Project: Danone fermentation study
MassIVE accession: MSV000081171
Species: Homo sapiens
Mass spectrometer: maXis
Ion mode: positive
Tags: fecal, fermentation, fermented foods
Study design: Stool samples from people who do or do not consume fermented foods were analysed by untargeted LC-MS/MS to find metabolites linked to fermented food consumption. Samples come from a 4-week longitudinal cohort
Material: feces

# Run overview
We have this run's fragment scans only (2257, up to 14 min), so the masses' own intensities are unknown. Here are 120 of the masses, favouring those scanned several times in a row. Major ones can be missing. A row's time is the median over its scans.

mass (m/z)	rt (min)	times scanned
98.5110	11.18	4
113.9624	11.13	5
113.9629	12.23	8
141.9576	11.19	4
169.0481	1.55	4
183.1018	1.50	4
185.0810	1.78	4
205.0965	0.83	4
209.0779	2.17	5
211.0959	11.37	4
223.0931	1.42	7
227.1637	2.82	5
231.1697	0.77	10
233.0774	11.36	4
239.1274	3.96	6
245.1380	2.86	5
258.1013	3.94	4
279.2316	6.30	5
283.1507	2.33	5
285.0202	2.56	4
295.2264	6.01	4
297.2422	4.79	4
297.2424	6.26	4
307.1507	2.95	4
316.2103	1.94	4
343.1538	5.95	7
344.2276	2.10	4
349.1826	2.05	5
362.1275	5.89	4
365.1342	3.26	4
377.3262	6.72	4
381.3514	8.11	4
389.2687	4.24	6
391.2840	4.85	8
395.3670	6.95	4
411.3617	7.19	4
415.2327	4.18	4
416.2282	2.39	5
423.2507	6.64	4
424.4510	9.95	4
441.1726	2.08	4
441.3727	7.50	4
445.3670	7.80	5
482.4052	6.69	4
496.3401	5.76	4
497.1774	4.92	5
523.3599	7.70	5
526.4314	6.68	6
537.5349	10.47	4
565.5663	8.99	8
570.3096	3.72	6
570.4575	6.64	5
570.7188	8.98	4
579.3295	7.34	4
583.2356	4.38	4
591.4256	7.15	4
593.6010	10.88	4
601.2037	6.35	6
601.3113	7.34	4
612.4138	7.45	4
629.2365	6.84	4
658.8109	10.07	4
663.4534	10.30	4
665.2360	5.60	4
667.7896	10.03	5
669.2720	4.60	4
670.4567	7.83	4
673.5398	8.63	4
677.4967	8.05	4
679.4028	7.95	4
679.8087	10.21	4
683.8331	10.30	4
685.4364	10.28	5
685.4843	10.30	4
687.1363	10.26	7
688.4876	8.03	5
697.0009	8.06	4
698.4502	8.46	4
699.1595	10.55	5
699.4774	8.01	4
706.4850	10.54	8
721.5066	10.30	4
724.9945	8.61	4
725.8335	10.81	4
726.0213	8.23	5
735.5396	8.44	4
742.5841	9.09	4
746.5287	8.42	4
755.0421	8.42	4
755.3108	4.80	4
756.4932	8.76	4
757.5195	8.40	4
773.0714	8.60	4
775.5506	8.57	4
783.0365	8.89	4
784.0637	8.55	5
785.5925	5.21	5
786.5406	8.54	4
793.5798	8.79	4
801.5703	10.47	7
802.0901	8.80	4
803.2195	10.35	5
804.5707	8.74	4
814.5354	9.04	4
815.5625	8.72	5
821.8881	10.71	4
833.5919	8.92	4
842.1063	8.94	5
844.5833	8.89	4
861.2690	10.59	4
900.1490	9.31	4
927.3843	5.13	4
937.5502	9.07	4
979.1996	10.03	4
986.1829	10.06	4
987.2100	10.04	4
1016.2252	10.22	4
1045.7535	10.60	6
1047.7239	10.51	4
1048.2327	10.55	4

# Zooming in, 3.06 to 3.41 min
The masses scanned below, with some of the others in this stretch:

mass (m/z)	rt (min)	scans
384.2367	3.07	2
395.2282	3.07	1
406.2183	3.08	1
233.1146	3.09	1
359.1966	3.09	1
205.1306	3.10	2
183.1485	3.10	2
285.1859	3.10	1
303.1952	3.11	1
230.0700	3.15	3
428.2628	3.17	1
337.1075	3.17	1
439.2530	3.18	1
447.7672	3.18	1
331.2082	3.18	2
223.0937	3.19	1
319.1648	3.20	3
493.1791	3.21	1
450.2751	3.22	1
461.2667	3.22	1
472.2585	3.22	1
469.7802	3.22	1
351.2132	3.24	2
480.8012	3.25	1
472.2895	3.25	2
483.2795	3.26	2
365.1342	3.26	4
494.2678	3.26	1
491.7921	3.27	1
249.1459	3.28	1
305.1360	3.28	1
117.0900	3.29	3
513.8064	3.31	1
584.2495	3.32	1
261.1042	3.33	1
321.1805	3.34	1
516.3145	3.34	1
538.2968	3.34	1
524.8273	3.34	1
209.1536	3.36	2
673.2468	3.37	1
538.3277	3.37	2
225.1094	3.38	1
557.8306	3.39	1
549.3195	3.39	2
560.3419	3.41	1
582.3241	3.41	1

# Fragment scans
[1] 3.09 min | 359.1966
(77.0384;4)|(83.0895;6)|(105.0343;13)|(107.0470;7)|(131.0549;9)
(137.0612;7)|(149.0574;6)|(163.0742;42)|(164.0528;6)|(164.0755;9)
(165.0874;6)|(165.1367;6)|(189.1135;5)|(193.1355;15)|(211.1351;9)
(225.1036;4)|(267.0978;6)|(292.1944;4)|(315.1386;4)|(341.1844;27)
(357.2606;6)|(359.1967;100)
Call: Mass differences fit H2O to 341.1844. Fragments with one fitting formula: 165.1367 C10H17N2+, 77.0384 C6H5+.

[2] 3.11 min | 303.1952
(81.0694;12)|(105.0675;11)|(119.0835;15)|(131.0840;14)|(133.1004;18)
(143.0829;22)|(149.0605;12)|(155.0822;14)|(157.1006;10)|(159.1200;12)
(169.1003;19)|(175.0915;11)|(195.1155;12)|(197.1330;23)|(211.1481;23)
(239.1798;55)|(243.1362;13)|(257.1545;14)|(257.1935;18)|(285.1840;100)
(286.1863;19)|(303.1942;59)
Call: Ion formula C19H27O3+; adduct and structure open.

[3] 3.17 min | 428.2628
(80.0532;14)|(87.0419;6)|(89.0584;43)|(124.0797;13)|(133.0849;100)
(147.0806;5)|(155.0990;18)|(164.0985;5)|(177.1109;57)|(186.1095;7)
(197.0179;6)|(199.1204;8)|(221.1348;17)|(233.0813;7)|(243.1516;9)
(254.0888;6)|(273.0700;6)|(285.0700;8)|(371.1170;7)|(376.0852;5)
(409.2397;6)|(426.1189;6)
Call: Ion formula probably C22H38NO7+. This scan alone may not settle the call.
Assigned peaks:
89.0584 = C4H9O2+
133.0849 = C6H13O3+
177.1109 = C8H17O4+

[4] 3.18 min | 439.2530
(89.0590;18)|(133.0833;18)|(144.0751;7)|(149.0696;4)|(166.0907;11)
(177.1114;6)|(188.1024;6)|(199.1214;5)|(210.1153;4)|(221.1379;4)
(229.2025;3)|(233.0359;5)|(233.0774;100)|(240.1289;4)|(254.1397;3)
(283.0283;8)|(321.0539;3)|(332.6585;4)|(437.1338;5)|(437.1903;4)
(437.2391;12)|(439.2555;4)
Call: Fragments with one fitting formula: 144.0751 C5H10N3O2+, 89.0590 C4H9O2+.

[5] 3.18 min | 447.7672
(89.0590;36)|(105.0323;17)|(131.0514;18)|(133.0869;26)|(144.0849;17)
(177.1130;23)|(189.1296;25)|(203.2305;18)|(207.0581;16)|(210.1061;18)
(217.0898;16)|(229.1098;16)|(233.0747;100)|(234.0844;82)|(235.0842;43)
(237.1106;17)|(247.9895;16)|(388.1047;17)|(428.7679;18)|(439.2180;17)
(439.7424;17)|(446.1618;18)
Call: Fragments with one fitting formula: 89.0590 C4H9O2+.

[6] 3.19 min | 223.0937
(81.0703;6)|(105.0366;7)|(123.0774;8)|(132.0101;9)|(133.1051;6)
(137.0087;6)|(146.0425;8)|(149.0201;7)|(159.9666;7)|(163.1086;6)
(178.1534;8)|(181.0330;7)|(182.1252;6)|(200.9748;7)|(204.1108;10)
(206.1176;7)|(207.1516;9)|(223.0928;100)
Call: Ion formula probably C10H16NaO4+. This scan alone may not settle the call.

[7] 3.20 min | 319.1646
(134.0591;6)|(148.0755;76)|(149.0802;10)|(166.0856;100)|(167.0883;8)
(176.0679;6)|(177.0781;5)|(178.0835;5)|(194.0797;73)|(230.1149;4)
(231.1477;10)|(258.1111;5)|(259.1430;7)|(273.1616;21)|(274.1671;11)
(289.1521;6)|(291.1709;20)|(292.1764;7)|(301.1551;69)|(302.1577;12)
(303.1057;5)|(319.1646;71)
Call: Ion C17H23N2O4+, likely [M+H]+ of C17H22N2O4; structure open. This scan alone may not settle the call.
Assigned peaks:
134.0591 = C8H8NO+
148.0755 = C9H10NO+
166.0856 = C9H12NO2+
194.0797 = C10H12NO3+
230.1149 = C14H16NO2+ loss of C3H7NO2
231.1477 = C14H19N2O+ loss of C3H4O3
258.1111 = C15H16NO3+ loss of C2H7NO
259.1430 = C15H19N2O2+ loss of C2H4O2
274.1671 = C16H22N2O2+•
289.1521 = C16H21N2O3+ loss of CH2O
319.1646 = precursor

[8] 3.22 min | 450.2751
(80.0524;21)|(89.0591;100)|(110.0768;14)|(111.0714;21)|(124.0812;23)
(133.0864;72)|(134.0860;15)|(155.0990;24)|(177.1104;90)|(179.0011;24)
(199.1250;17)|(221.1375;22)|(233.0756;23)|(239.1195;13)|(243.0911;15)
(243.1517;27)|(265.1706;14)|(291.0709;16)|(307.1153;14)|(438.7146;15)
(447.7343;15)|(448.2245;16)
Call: Ion formula probably C27H36N3O3+.

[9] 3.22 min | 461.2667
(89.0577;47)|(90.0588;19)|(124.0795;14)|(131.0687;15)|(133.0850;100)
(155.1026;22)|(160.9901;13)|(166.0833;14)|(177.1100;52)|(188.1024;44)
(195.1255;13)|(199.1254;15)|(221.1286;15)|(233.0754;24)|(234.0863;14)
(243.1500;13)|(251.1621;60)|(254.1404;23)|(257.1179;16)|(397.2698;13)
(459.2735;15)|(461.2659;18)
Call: Ion formula probably C25H37N2O6+. This scan alone may not settle the call.
Assigned peaks:
131.0687 = C6H11O3+
233.0754 = C8H13N2O6+
234.0863 = C13H14O4+•
251.1621 = C15H23O3+
254.1404 = C16H18N2O+•
461.2659 = precursor

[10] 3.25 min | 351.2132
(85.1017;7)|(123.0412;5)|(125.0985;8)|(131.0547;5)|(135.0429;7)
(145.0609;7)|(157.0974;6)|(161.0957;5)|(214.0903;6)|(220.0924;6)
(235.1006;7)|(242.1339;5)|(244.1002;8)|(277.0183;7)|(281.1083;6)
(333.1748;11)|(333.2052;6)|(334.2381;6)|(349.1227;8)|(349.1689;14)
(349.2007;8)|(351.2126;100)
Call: Ion formula probably C18H32NaO5+. The call may need more than this one scan.

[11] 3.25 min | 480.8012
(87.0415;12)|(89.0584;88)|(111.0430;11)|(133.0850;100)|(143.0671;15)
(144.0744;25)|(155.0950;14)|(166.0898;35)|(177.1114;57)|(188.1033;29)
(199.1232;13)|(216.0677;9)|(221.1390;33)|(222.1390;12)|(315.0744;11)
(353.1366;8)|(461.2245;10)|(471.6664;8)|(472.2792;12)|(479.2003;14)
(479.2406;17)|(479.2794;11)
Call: Fragments with one fitting formula: 133.0850 C6H13O3+, 89.0584 C4H9O2+.

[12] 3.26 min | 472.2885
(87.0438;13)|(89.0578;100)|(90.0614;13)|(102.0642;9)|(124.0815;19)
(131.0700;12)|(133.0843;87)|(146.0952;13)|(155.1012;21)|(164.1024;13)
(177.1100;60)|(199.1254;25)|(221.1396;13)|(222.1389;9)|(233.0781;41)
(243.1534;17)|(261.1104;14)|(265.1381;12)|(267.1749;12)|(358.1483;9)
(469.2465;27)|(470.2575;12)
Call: Ion formula C24H42NO8+; adduct and structure open. This scan alone may not settle the call. Some main peaks are unassigned, so the spectrum may be mixed.

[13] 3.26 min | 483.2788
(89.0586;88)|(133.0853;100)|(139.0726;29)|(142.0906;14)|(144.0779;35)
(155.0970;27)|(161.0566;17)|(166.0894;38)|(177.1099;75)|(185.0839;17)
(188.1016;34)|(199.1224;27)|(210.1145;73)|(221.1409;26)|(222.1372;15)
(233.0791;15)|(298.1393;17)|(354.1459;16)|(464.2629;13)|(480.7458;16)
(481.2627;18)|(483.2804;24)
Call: Fragments with one fitting formula: 133.0853 C6H13O3+, 89.0586 C4H9O2+.

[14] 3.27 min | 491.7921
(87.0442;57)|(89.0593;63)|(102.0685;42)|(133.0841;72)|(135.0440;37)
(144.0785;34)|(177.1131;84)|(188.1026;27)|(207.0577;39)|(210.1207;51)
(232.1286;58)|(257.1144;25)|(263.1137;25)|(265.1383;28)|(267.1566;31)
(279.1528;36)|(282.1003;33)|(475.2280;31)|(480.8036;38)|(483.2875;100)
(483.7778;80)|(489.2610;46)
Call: Fragments with one fitting formula: 89.0593 C4H9O2+, 87.0442 C4H7O2+.

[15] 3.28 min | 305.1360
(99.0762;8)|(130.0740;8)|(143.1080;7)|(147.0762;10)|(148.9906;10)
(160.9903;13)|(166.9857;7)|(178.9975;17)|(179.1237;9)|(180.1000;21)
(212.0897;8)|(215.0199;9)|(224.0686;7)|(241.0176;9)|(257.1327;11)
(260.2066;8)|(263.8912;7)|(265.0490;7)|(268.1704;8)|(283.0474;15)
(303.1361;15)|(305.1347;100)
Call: Ion formula probably C15H22NaO5+. This scan alone may not settle the call.

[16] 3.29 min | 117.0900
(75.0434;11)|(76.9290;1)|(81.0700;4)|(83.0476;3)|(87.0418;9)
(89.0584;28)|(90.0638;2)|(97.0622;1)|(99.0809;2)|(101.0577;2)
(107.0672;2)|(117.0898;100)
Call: Mass differences fit C2H4 to 89.0584, C3H6 to 75.0434. Fragments with one fitting formula: 89.0584 C4H9O2+, 75.0434 C3H7O2+.

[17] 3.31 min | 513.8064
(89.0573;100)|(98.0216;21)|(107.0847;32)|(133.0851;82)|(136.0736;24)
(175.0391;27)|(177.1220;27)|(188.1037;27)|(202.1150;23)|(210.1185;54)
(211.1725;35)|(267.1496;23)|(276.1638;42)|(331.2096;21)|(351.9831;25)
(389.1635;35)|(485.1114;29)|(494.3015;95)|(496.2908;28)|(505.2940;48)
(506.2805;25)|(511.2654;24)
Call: Fragments with one fitting formula: 133.0851 C6H13O3+, 107.0847 C8H11+.

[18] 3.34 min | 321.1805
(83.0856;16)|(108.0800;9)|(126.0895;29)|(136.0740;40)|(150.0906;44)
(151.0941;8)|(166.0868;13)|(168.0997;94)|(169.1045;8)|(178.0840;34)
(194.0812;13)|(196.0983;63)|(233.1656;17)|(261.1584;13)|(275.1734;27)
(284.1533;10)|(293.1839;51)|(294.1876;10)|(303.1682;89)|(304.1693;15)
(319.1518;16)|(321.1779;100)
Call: Ion C17H25N2O4+, likely [M+H]+ of C17H24N2O4; structure open. This scan alone may not settle the call.
Assigned peaks:
83.0856 = C6H11+
108.0800 = C7H10N+
136.0740 = C8H10NO+
150.0906 = C9H12NO+
178.0840 = C10H12NO2+
261.1584 = C15H21N2O2+ loss of C2H4O2
275.1734 = C16H23N2O2+ loss of CH2O2
293.1839 = C16H25N2O3+ loss of CO
303.1682 = C17H23N2O3+ loss of H2O
321.1779 = precursor

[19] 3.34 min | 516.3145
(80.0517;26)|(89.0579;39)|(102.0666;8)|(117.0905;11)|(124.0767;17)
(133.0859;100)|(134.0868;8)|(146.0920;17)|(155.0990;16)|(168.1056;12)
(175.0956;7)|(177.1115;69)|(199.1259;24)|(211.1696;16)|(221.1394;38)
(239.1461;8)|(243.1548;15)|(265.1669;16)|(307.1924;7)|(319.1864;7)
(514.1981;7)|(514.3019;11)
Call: Ion formula probably C26H46NO9+. This scan alone may not settle the call.
Assigned peaks:
117.0905 = C6H13O2+
133.0859 = C6H13O3+
175.0956 = C8H15O4+
177.1115 = C8H17O4+
221.1394 = C13H19NO2+•
239.1461 = C10H23O6+

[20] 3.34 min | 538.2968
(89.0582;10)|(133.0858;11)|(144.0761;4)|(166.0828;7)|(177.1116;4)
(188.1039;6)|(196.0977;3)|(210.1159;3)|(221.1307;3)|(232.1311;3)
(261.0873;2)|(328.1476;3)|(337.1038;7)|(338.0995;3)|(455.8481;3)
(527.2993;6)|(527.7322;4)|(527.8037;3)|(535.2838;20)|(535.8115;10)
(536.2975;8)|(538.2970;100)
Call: Ion formula probably C26H45NNaO9+. Another ion of the same compound would help confirm this.

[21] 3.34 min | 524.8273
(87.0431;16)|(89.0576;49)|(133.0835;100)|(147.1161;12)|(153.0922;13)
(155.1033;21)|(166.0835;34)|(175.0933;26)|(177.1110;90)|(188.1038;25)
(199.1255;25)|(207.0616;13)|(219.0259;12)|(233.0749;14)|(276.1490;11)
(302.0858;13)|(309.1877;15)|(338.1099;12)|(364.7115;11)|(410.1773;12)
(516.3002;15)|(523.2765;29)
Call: Fragments with one fitting formula: 147.1161 C11H15+, 87.0431 C4H7O2+.

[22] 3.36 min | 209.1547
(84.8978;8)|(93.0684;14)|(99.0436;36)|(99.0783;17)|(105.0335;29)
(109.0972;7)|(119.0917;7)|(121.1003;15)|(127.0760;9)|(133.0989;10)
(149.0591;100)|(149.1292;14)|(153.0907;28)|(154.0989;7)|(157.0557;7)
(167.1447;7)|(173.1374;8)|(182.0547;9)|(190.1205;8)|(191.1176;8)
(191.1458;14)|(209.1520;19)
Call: Ion formula C13H21O2+; adduct and structure open. This scan alone may not settle the call.

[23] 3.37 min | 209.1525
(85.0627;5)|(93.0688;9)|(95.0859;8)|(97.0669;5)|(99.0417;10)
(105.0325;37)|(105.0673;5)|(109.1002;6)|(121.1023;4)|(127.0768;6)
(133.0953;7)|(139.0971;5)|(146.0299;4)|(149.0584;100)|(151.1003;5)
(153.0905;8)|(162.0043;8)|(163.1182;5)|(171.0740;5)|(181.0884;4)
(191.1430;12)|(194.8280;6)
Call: Ion formula probably C13H21O2+. Some main peaks are unassigned, so the spectrum may be mixed.

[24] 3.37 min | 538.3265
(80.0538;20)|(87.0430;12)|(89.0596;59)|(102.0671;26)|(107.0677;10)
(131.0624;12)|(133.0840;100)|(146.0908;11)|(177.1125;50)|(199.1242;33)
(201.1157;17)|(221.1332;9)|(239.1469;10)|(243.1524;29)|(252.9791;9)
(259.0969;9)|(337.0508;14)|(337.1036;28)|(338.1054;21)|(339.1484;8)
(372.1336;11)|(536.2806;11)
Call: Fragments with one fitting formula: 146.0908 C5H12N3O2+, 89.0596 C4H9O2+, 87.0430 C4H7O2+.

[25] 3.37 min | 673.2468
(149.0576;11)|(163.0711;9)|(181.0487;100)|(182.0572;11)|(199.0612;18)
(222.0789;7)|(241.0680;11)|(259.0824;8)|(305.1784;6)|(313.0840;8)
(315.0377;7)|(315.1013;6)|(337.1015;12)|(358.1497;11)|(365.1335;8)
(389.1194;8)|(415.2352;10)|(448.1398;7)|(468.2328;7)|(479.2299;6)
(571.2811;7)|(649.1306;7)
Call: Ion formula probably C32H42NaO14+.
Assigned peaks:
163.0711 = C8H12NaO2+
181.0487 = C9H9O4+
241.0680 = C11H13O6+
313.0840 = C21H13O3+
315.1013 = C12H20NaO8+
337.1015 = C18H18NaO5+
358.1497 = C22H23NaO3+•
365.1335 = C20H22NaO5+

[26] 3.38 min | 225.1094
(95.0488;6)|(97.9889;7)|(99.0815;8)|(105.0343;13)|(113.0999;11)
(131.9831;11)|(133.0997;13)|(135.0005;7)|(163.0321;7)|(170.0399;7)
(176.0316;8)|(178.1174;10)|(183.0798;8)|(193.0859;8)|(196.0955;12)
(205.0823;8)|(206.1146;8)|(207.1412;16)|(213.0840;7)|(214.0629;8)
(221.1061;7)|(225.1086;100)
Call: Ion formula C10H18NaO4+; adduct and structure open. Another ion of the same compound would help confirm this.

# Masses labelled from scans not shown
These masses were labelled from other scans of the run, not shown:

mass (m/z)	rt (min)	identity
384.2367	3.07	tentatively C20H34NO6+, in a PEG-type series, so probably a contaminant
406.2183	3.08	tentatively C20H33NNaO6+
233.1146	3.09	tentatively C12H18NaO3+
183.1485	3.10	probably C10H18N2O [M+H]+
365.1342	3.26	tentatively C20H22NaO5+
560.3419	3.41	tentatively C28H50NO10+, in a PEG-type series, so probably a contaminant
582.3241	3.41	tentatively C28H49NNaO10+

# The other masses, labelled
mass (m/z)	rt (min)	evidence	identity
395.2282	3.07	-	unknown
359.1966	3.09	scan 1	unknown
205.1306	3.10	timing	probably [M+Na]+ of the molecule that gives 183.1485 (C10H18N2O)
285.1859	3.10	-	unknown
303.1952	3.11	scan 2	probably C19H27O3+
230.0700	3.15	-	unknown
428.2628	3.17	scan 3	tentatively C22H38NO7+, in a PEG-type series, so probably a contaminant
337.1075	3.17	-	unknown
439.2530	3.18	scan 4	unknown
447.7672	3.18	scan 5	unknown
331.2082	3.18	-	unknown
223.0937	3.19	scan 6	tentatively C10H16NaO4+
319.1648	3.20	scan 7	probably C17H22N2O4 [M+H]+
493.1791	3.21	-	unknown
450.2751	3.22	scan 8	tentatively C27H36N3O3+
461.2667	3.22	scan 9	tentatively C25H37N2O6+
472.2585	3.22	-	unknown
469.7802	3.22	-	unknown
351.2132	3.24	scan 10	tentatively C18H32NaO5+
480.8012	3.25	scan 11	unknown
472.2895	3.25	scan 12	probably C24H42NO8+ (the spectrum may be mixed), in a PEG-type series, so probably a contaminant
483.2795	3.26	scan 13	unknown
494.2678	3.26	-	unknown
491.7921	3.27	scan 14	unknown
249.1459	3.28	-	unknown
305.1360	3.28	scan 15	tentatively C15H22NaO5+
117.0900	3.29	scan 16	unknown
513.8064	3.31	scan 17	unknown
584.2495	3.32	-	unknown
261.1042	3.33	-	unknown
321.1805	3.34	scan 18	probably C17H24N2O4 [M+H]+
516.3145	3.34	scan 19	tentatively C26H46NO9+, in a PEG-type series, so probably a contaminant
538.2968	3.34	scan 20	tentatively C26H45NNaO9+
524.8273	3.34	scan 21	unknown
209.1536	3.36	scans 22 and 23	probably C13H21O2+
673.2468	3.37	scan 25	tentatively C32H42NaO14+
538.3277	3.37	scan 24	unknown
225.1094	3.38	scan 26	probably C10H18NaO4+
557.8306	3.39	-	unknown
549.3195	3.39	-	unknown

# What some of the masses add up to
- At 3.10 min, 2 masses probably come from one molecule, C10H18N2O: 183.1485 [M+H]+ and 205.1306 [M+Na]+.